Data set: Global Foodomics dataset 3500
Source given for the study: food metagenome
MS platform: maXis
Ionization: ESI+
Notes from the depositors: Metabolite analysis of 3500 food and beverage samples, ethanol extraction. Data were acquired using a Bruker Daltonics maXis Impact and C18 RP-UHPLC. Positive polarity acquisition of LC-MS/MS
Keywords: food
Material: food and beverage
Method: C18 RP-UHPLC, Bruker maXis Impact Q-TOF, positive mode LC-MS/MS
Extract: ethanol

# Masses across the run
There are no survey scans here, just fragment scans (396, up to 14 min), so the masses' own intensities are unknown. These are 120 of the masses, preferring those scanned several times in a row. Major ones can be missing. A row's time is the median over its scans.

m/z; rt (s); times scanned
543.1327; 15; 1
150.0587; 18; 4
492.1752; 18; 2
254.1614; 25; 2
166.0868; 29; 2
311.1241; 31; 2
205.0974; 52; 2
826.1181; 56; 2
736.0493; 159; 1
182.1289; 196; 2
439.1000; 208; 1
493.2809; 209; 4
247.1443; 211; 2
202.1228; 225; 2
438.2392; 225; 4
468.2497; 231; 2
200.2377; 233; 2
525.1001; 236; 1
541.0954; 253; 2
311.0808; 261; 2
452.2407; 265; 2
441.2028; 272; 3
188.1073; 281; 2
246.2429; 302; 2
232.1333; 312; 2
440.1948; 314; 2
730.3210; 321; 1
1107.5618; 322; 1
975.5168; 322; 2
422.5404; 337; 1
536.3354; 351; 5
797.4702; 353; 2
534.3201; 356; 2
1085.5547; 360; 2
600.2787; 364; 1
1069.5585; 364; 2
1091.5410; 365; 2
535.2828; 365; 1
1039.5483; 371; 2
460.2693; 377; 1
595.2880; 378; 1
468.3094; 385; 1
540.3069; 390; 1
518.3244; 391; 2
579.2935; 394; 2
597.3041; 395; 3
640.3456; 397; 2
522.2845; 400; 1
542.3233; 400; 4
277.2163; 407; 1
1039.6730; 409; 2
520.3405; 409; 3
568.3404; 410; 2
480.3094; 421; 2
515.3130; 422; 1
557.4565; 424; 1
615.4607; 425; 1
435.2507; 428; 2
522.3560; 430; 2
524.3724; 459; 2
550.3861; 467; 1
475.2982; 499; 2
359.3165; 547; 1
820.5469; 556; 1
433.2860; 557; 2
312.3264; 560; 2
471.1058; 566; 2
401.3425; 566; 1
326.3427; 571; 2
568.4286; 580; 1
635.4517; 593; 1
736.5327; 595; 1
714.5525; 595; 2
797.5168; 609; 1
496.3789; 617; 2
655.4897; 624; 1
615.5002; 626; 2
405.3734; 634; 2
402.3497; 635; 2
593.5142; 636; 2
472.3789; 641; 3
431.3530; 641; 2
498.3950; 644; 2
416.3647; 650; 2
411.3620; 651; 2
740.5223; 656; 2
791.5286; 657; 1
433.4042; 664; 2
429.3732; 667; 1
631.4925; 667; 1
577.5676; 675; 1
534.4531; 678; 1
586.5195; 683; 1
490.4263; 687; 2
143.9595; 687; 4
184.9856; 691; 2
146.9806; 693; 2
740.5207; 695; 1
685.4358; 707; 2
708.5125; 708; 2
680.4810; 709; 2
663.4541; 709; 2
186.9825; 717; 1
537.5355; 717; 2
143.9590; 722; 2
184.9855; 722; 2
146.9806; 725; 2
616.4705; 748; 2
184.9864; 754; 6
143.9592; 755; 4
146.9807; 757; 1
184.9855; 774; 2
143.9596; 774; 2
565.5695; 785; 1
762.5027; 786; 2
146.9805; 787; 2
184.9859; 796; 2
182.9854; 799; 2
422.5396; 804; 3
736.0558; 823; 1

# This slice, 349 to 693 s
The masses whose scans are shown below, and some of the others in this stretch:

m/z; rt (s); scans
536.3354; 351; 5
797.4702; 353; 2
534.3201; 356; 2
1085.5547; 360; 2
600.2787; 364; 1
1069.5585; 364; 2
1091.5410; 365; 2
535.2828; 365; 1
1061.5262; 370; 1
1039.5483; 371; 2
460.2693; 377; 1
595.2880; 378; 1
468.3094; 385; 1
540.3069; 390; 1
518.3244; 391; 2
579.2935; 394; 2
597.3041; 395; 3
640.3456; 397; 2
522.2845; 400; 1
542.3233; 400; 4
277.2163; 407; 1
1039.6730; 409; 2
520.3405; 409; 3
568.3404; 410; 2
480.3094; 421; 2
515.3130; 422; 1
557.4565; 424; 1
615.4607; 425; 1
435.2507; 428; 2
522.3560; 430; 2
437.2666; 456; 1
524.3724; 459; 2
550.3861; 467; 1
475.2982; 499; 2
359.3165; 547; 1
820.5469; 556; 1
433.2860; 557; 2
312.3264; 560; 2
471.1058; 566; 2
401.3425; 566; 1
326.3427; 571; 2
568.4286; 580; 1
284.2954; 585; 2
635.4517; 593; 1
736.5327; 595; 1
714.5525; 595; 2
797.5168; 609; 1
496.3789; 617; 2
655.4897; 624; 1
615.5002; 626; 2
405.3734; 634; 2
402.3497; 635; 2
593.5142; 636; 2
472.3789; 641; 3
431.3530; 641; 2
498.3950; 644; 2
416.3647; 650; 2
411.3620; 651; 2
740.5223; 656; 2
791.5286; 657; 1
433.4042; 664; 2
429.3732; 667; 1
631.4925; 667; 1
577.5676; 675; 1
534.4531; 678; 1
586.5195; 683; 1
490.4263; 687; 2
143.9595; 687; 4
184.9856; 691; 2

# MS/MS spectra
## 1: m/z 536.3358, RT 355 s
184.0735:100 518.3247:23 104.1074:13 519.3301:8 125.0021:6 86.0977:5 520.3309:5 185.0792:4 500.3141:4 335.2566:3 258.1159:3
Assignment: Likely formula C26H50NO8P ([M+H]+, ion C26H51NO8P+). Estimated probability 0.80. Class: Glycerophospholipids.
Peak assignments: m/z 104.1074 C5H14NO+ | m/z 184.0735 C5H15NO4P+ | m/z 500.3141 C26H47NO6P+ loss of 2 H2O | m/z 518.3247 C26H49NO7P+ loss of H2O

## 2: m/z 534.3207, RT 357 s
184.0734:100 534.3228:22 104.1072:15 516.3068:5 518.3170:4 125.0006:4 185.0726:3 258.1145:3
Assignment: Likely the lipid PC 18:2 (C26H48NO8P, [M+H]+). Estimated probability 0.85.
Peak assignments: m/z 104.1072 C5H14NO+ | m/z 184.0734 C5H15NO4P+ | m/z 534.3228 C26H49NO8P+ (precursor)

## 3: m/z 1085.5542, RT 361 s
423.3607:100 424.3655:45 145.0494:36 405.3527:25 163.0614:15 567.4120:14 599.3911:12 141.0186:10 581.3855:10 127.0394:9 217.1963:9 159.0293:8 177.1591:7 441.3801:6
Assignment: Tentative composition C54H85O22+. A better scan would help confirm this.

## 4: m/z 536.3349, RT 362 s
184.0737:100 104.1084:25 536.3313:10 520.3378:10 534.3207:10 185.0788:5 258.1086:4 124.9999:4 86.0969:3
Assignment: Tentative composition C26H51NO8P+. A better scan would help confirm this. Estimated probability 0.79.
Peak assignments: m/z 184.0737 C5H15NO4P+ | m/z 536.3313 C26H51NO8P+ (precursor)

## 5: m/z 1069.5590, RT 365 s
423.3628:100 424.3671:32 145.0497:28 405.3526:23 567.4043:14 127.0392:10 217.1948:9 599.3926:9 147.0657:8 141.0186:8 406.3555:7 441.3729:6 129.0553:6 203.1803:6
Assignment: Likely Soyasaponin bg, CC1=C(O)C(=O)CC(OC2CC(C)(C)CC3C4=CCC5C6(C)CCC(OC7OC(C(=O)O)C(O)C(O)C7OC7OC(CO)C(O)C(O)C7OC7OC(C)C(O)C(O)C7O)C(C)(CO)C6CCC5(C)C4(C)CCC23C)O1 or a close isomer (C54H84O21, [M+H]+). Estimated probability 0.72.
Peak assignments: m/z 127.0392 C6H7O3+ | m/z 129.0553 C6H9O3+ | m/z 141.0186 C6H5O4+ | m/z 145.0497 C6H9O4+ | m/z 147.0657 C6H11O4+ | m/z 203.1803 C15H23+ | m/z 217.1948 C16H25+ | m/z 405.3526 C30H45+ | m/z 423.3628 C30H47O+ | m/z 441.3729 C30H49O2+

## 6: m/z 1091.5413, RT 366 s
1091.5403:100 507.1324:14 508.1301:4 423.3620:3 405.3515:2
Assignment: Elutes with scan 5, and the two masses fit one molecule, C54H84O21, as [M+H]+ there and [M+Na]+ here. [M+Na]+ of C54H84O21; a weak lead is Soyasaponin bg, CC1=C(O)C(=O)CC(OC2CC(C)(C)CC3C4=CCC5C6(C)CCC(OC7OC(C(=O)O)C(O)C(O)C7OC7OC(CO)C(O)C(O)C7OC7OC(C)C(O)C(O)C7O)C(C)(CO)C6CCC5(C)C4(C)CCC23C)O1 or something close to it. Estimated probability 0.70. Class: Prenol lipids.
Peak assignments: m/z 405.3515 C30H45+ | m/z 507.1324 C18H28NaO15+ | m/z 1091.5403 C54H84NaO21+ (precursor)

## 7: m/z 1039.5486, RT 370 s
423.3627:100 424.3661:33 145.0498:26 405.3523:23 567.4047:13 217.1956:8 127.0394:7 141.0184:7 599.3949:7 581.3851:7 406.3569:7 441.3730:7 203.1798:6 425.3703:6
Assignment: Likely 3-Rha(1-2)Ara(1-2)GluA-22-DDMP Soyasaponenol B (NMR), CC1=C(O)C(=O)CC(OC2CC(C)(C)CC3C4=CCC5C6(C)CCC(OC7OC(C(=O)O)C(O)C(O)C7OC7OCC(O)C(O)C7OC7OC(C)C(O)C(O)C7O)C(C)(CO)C6CCC5(C)C4(C)CCC23C)O1 or a close isomer (C53H82O20, [M+H]+). Estimated probability 0.80. Class: Organooxygen compounds.
Peak assignments: m/z 127.0394 C6H7O3+ | m/z 141.0184 C6H5O4+ | m/z 145.0498 C6H9O4+ | m/z 203.1798 C15H23+ | m/z 217.1956 C16H25+ | m/z 405.3523 C30H45+ | m/z 423.3627 C30H47O+ | m/z 441.3730 C30H49O2+ | m/z 581.3851 C36H53O6+ | m/z 599.3949 C36H55O7+

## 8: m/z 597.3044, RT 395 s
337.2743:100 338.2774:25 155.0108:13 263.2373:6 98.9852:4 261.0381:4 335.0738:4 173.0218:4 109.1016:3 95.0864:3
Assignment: Tentatively the lipid LPI 18:2 (C27H49O12P, [M+H]+). Estimated probability 0.67.
Peak assignments: m/z 98.9852 H4O4P+ | m/z 155.0108 C3H8O5P+ | m/z 261.0381 C6H14O9P+ | m/z 263.2373 C18H31O+ | m/z 335.0738 C9H20O11P+ | m/z 337.2743 C21H37O3+

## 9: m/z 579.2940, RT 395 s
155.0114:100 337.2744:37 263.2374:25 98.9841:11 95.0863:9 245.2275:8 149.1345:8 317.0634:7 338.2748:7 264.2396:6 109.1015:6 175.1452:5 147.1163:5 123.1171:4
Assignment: Comes out with scan 8, and together they fit one molecule, C27H49O12P, as [M+H]+ there and [M+H-H2O]+ here. The ion is then C27H48O11P+.
Peak assignments: m/z 95.0863 C7H11+ | m/z 98.9841 H4O4P+ | m/z 109.1015 C8H13+ | m/z 123.1171 C9H15+ | m/z 147.1163 C11H15+ | m/z 155.0114 C3H8O5P+ | m/z 245.2275 C18H29+ | m/z 263.2374 C18H31O+ | m/z 317.0634 C9H18O10P+ | m/z 337.2744 C21H37O3+

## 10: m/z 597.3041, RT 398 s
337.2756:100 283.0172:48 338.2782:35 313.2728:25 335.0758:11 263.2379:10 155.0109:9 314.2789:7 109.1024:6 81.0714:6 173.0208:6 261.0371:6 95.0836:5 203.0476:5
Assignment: Tentatively the lipid LPI 18:2 (C27H49O12P, [M+H]+).

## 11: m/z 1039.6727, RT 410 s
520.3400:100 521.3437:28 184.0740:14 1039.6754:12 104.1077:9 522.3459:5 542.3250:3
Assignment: Tentative composition C52H101N2O14P2+. Much of the strong signal is not assigned to this ion.

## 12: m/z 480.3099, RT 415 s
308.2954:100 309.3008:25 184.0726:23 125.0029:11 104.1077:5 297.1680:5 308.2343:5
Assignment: [M+H]+ of C23H46NO7P; a weak lead is GP-NAE 18:1, CCCCCCCCC=CCCCCCCCC(=O)NCCOP(=O)(O)OCC(O)CO or something close to it. Estimated probability 0.60. Class: Glycerophospholipids.
Peak assignments: m/z 104.1077 C5H14NO+ | m/z 308.2954 C20H38NO+

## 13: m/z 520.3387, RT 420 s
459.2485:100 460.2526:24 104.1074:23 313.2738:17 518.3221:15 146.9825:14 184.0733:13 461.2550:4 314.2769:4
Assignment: Tentative composition C26H51NO7P+. A better scan would help confirm this. Much of the strong signal is not assigned to this ion.

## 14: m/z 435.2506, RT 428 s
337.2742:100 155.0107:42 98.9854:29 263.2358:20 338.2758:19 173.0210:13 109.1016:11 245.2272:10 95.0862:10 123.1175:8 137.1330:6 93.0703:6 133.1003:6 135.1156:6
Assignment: Tentatively the lipid LPA 18:2 (C21H39O7P, [M+H]+). Estimated probability 0.58.
Peak assignments: m/z 93.0703 C7H9+ | m/z 95.0862 C7H11+ | m/z 109.1016 C8H13+ | m/z 123.1175 C9H15+ | m/z 137.1330 C10H17+ | m/z 155.0107 C3H8O5P+ | m/z 173.0210 C3H10O6P+ | m/z 245.2272 C18H29+ | m/z 337.2742 C21H37O3+ loss of H3PO4

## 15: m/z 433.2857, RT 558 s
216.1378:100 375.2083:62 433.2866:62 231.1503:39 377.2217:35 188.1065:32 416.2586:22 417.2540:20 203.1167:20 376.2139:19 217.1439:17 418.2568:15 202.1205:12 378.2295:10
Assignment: [M+H]+ of C28H36N2O2, probably CCOc1ccc2c(c1)C(C)=CC(C)(C)N2c1cc(OCC)cc2c1NC(C)(C)C=C2C. Estimated probability 0.72. Class: Quinolines and derivatives.
Structure candidates for C28H36N2O2 [M+H]+, most likely first: CCOc1ccc2c(c1)C(C)=CC(C)(C)N2c1cc(OCC)cc2c1NC(C)(C)C=C2C 72% | not listed 28%
Peak assignments: m/z 188.1065 C12H14NO+ | m/z 216.1378 C14H18NO+ | m/z 231.1503 C14H19N2O+ | m/z 375.2083 C24H27N2O2+ loss of C4H10 | m/z 416.2586 C28H34NO2+ loss of NH3 | m/z 417.2540 C27H33N2O2+ loss of CH4 | m/z 433.2866 C28H37N2O2+ (precursor)

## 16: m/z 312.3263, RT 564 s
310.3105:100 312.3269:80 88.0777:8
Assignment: Composition C20H42NO+; not identified further.

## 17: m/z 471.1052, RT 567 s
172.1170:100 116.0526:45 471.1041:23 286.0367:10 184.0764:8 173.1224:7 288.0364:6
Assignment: Likely aluminium adduct ion: AlC17H25O12Na+. Estimated probability 0.61.

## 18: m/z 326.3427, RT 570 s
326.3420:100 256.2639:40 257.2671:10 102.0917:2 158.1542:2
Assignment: Likely formula C21H43NO ([M+H]+, ion C21H44NO+). Estimated probability 1.00. Class: Fatty Acyls.
Structure candidates for C21H43NO [M+H]+, most likely first: amylamine-C16:0, CCCCCCCCCCCCCCCC(=O)NCCCCC 16% | N-(3-methylbutyl)hexadecanamide, CCCCCCCCCCCCCCCC(=O)NCCC(C)C 10% | CCCCCCCCCCCCCCCC(=O)NCC(C)CC (in silico) 6% | not listed 68%
Peak assignments: m/z 102.0917 C5H12NO+ | m/z 158.1542 C9H20NO+ | m/z 256.2639 C16H34NO+ loss of C5H10 | m/z 326.3420 C21H44NO+ (precursor)

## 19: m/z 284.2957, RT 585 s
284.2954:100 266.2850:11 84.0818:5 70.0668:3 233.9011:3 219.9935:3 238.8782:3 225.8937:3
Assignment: Tentatively the lipid SPB 18:1;O (C18H37NO, [M+H]+). A better scan would help confirm this. Estimated probability 0.52.
Peak assignments: m/z 84.0818 C5H10N+ | m/z 266.2850 C18H36N+ loss of H2O | m/z 284.2954 C18H38NO+ (precursor)

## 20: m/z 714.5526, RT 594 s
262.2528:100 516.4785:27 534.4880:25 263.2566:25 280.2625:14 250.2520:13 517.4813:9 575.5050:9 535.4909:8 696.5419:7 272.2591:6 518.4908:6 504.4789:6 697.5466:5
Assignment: Tentatively the lipid HexCer 34:2;O3 (C40H75NO9, [M+H]+). Estimated probability 0.53.
Peak assignments: m/z 262.2528 C18H32N+ | m/z 272.2591 C16H34NO2+ | m/z 504.4789 C33H62NO2+ | m/z 516.4785 C34H62NO2+ | m/z 534.4880 C34H64NO3+ | m/z 575.5050 C37H67O4+ | m/z 696.5419 C40H74NO8+ loss of H2O

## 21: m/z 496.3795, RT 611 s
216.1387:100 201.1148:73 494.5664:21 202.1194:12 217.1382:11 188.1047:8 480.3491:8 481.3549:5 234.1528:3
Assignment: Likely formula C32H49NO3 ([M+H]+, ion C32H50NO3+). Estimated probability 0.79.
Peak assignments: m/z 201.1148 C13H15NO+• | m/z 216.1387 C14H18NO+ | m/z 480.3491 C31H46NO3+ loss of CH4

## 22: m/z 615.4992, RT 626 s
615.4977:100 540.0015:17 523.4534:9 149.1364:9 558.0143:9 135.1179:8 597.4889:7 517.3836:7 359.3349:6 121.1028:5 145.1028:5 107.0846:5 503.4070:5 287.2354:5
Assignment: Composition C39H67O5+; not identified further.

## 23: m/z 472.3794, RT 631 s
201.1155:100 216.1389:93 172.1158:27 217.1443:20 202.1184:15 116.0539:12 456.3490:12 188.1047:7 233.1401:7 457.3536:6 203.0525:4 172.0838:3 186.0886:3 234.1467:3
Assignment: Tentative composition C30H50NO3+. A better scan would help confirm this. Estimated probability 0.69.
Peak assignments: m/z 201.1155 C13H15NO+• | m/z 216.1389 C14H18NO+ | m/z 456.3490 C29H46NO3+ loss of CH4

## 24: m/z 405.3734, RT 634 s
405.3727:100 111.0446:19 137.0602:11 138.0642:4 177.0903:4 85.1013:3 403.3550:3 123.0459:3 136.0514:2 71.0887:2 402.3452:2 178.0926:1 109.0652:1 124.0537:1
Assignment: [M+H]+ of C27H48O2; a weak lead is 5-henicosylbenzene-1,3-diol, CCCCCCCCCCCCCCCCCCCCCc1cc(O)cc(O)c1 or something close to it. Estimated probability 0.52. Class: Phenols. A better scan would help confirm this.
Peak assignments: m/z 85.1013 C6H13+ | m/z 109.0652 C7H9O+ | m/z 111.0446 C6H7O2+ | m/z 137.0602 C8H9O2+ | m/z 405.3727 C27H49O2+ (precursor)

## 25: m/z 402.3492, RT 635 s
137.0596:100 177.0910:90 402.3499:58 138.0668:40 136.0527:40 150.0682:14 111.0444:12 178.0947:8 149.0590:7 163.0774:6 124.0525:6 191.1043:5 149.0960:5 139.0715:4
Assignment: By mass alone: 149.0960 C10H13O+, 138.0668 C6H8N3O+, 111.0444 C6H7O2+. No confident formula. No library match.

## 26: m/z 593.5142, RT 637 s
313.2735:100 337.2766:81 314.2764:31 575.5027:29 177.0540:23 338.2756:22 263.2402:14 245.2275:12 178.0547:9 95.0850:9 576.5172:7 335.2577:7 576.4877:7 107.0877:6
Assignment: Likely formula C37H68O5 ([M+H]+, ion C37H69O5+). A better scan would help confirm this. Estimated probability 0.76.
Peak assignments: m/z 95.0850 C7H11+ | m/z 177.0540 C10H9O3+ | m/z 245.2275 C18H29+ | m/z 313.2735 C19H37O3+ | m/z 335.2577 C21H35O3+ | m/z 575.5027 C37H67O4+ loss of H2O

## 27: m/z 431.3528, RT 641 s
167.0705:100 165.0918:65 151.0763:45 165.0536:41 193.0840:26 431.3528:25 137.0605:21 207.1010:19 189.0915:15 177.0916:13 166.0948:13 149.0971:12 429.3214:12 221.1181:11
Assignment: Tentative composition C28H47O3+. Estimated probability 0.72.
Structure candidates for C28H46O3 [M+H]+, most likely first: CC1=C(C)C2=C(CCC(C)(CCCC(C)CCCC(C)CCCC(C)C)O2)C(=O)C1=O 11% | CC(=CCC1=C(O)C(C)=C(C)C(=O)C1=O)CCCC(C)CCCC(C)CCCC(C)C 6% | Cc1c(O)cc2c(c1C)OC(C)(CCCC(C)CCCC(C)CCCC(C)C)CC2=O 5% | Cc1c(O)cc2c(c1C=O)OC(C)(CCCC(C)CCCC(C)CCCC(C)C)CC2 3% | not listed 75%
Peak assignments: m/z 137.0605 C8H9O2+ | m/z 149.0971 C10H13O+ | m/z 151.0763 C9H11O2+ | m/z 165.0918 C10H13O2+ | m/z 167.0705 C9H11O3+ | m/z 177.0916 C11H13O2+ | m/z 189.0915 C12H13O2+ | m/z 221.1181 C13H17O3+ | m/z 431.3528 C28H47O3+ (precursor)

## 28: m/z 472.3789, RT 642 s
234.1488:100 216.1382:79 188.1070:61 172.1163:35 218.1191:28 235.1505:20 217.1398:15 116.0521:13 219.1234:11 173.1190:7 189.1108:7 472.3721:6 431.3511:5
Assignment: Tentative composition C30H50NO3+. Estimated probability 0.70.
Peak assignments: m/z 188.1070 C12H14NO+ | m/z 216.1382 C14H18NO+ | m/z 234.1488 C14H20NO2+

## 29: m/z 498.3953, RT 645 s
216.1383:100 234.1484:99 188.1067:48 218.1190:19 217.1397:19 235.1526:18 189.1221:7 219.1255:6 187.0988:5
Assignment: Tentative composition C32H52NO3+. Estimated probability 0.59.
Peak assignments: m/z 188.1067 C12H14NO+ | m/z 216.1383 C14H18NO+ | m/z 234.1484 C14H20NO2+

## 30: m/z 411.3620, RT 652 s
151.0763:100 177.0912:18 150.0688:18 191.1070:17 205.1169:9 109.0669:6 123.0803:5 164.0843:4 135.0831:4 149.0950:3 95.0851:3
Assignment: Tentative composition C29H47O+. This ion alone may not settle the call. Much of the strong signal is not assigned to this ion.

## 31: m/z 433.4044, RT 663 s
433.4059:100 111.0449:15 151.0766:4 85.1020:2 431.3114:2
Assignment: Likely formula C29H52O2 ([M+H]+, ion C29H53O2+). Estimated probability 0.73. Class: Phenol ethers.
Structure candidates for C29H52O2 [M+H]+, most likely first: 3-tricosoxyphenol, CCCCCCCCCCCCCCCCCCCCCCCOc1cccc(O)c1 34% | 5-Tricosyl-1,3-benzenediol, CCCCCCCCCCCCCCCCCCCCCCCc1cc(O)cc(O)c1 4% | not listed 62%
Peak assignments: m/z 85.1020 C6H13+ | m/z 111.0449 C6H7O2+ | m/z 151.0766 C9H11O2+ | m/z 433.4059 C29H53O2+ (precursor)

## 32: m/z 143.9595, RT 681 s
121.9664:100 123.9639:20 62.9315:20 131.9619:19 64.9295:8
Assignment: Reads as inorganic or metal-containing ion. Estimated probability 0.80.

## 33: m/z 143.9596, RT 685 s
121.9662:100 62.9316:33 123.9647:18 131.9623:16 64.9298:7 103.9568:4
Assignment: Reads as inorganic or metal-containing ion. Estimated probability 0.80.

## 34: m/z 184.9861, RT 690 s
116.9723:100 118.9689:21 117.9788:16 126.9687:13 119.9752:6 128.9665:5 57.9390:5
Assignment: Reads as inorganic or metal-containing ion. Estimated probability 0.80.

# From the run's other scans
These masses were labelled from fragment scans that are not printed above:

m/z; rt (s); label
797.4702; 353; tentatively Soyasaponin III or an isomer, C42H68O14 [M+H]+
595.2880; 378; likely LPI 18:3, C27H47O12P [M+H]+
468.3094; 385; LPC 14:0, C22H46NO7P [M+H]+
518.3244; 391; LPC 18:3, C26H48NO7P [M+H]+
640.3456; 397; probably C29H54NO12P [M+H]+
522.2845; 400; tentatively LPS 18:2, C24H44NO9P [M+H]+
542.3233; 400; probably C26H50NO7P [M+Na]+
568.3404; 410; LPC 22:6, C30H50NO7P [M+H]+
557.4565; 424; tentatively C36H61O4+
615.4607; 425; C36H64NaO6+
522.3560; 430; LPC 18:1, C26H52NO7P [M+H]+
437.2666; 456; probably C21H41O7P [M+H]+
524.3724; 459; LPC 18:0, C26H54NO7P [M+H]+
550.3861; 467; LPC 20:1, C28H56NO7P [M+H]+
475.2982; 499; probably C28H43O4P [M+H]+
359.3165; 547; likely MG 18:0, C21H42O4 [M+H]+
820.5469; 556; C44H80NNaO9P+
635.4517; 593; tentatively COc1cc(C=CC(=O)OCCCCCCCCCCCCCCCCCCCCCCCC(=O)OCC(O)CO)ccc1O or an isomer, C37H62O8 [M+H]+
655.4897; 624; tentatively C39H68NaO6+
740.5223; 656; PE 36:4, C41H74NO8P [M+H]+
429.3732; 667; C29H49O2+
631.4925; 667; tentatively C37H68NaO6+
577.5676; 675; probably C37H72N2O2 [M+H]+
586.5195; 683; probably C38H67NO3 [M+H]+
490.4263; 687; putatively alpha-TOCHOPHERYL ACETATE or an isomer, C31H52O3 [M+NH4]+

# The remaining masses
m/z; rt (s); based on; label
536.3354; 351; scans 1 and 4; probably C26H50NO8P [M+H]+
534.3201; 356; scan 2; likely PC 18:2, C26H48NO8P [M+H]+
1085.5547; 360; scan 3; tentatively C54H85O22+
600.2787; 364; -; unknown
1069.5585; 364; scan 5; likely Soyasaponin bg or an isomer, C54H84O21 [M+H]+
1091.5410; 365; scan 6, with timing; probably [M+Na]+ of the molecule that gives 1069.5585 (likely Soyasaponin bg or an isomer)
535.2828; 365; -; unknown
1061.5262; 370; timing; probably [M+Na]+ of the molecule that gives 1039.5483 (C53H82O20)
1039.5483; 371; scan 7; likely 3-Rha(1-2)Ara(1-2)GluA-22-DDMP Soyasaponenol B (NMR) or an isomer, C53H82O20 [M+H]+
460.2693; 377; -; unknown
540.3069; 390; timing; probably [M+Na]+ of the molecule that gives 518.3244 (LPC 18:3)
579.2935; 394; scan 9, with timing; probably [M+H-H2O]+ of the molecule that gives 597.3041 (tentatively LPI 18:2)
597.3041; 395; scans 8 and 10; tentatively LPI 18:2, C27H49O12P [M+H]+
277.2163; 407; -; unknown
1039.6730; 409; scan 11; tentatively C52H101N2O14P2+ (the spectrum may be mixed)
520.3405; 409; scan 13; tentatively C26H51NO7P+ (the spectrum may be mixed)
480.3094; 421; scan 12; tentatively GP-NAE 18:1 or an isomer, C23H46NO7P [M+H]+
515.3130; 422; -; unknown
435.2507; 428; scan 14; tentatively LPA 18:2, C21H39O7P [M+H]+
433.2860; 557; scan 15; likely CCOc1ccc2c(c1)C(C)=CC(C)(C)N2c1cc(OCC)cc2c1NC(C)(C)C=C2C, C28H36N2O2 [M+H]+, usually a lab contaminant
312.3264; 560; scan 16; probably C20H42NO+
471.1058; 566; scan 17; probably an aluminium adduct ion
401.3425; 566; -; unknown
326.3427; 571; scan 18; probably C21H43NO [M+H]+
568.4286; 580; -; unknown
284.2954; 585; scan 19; tentatively SPB 18:1;O, C18H37NO [M+H]+
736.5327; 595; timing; probably [M+Na]+ of the molecule that gives 714.5525 (tentatively HexCer 34:2;O3)
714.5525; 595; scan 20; tentatively HexCer 34:2;O3, C40H75NO9 [M+H]+
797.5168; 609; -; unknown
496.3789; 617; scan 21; probably C32H49NO3 [M+H]+
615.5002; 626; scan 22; probably C39H67O5+
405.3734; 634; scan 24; tentatively 5-henicosylbenzene-1,3-diol or an isomer, C27H48O2 [M+H]+
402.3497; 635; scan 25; unknown
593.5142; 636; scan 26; probably C37H68O5 [M+H]+
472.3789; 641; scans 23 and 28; tentatively C30H50NO3+
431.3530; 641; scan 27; tentatively C28H47O3+
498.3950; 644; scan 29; tentatively C32H52NO3+
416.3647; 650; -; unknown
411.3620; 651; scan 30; tentatively C29H47O+ (the spectrum may be mixed)
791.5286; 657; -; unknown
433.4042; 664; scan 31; probably C29H52O2 [M+H]+
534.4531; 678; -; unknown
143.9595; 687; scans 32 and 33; probably an inorganic or metal-containing ion
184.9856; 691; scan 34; probably an inorganic or metal-containing ion

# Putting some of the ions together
- At 364 s, 2 masses probably come from one molecule, likely Soyasaponin bg or an isomer (C54H84O21): 1069.5585 [M+H]+ and 1091.5410 [M+Na]+.
- At 371 s, 2 masses probably come from one molecule, likely 3-Rha(1-2)Ara(1-2)GluA-22-DDMP Soyasaponenol B (NMR) or an isomer (C53H82O20): 1039.5483 [M+H]+ and 1061.5262 [M+Na]+.
- At 391 s, 2 masses probably come from one molecule, LPC 18:3 (C26H48NO7P): 518.3244 [M+H]+ and 540.3069 [M+Na]+.
- At 395 s, 2 masses probably come from one molecule, tentatively LPI 18:2 (C27H49O12P): 597.3041 [M+H]+ and 579.2935 [M+H-H2O]+.
- At 595 s, 2 masses probably come from one molecule, tentatively HexCer 34:2;O3 (C40H75NO9): 714.5525 [M+H]+ and 736.5327 [M+Na]+.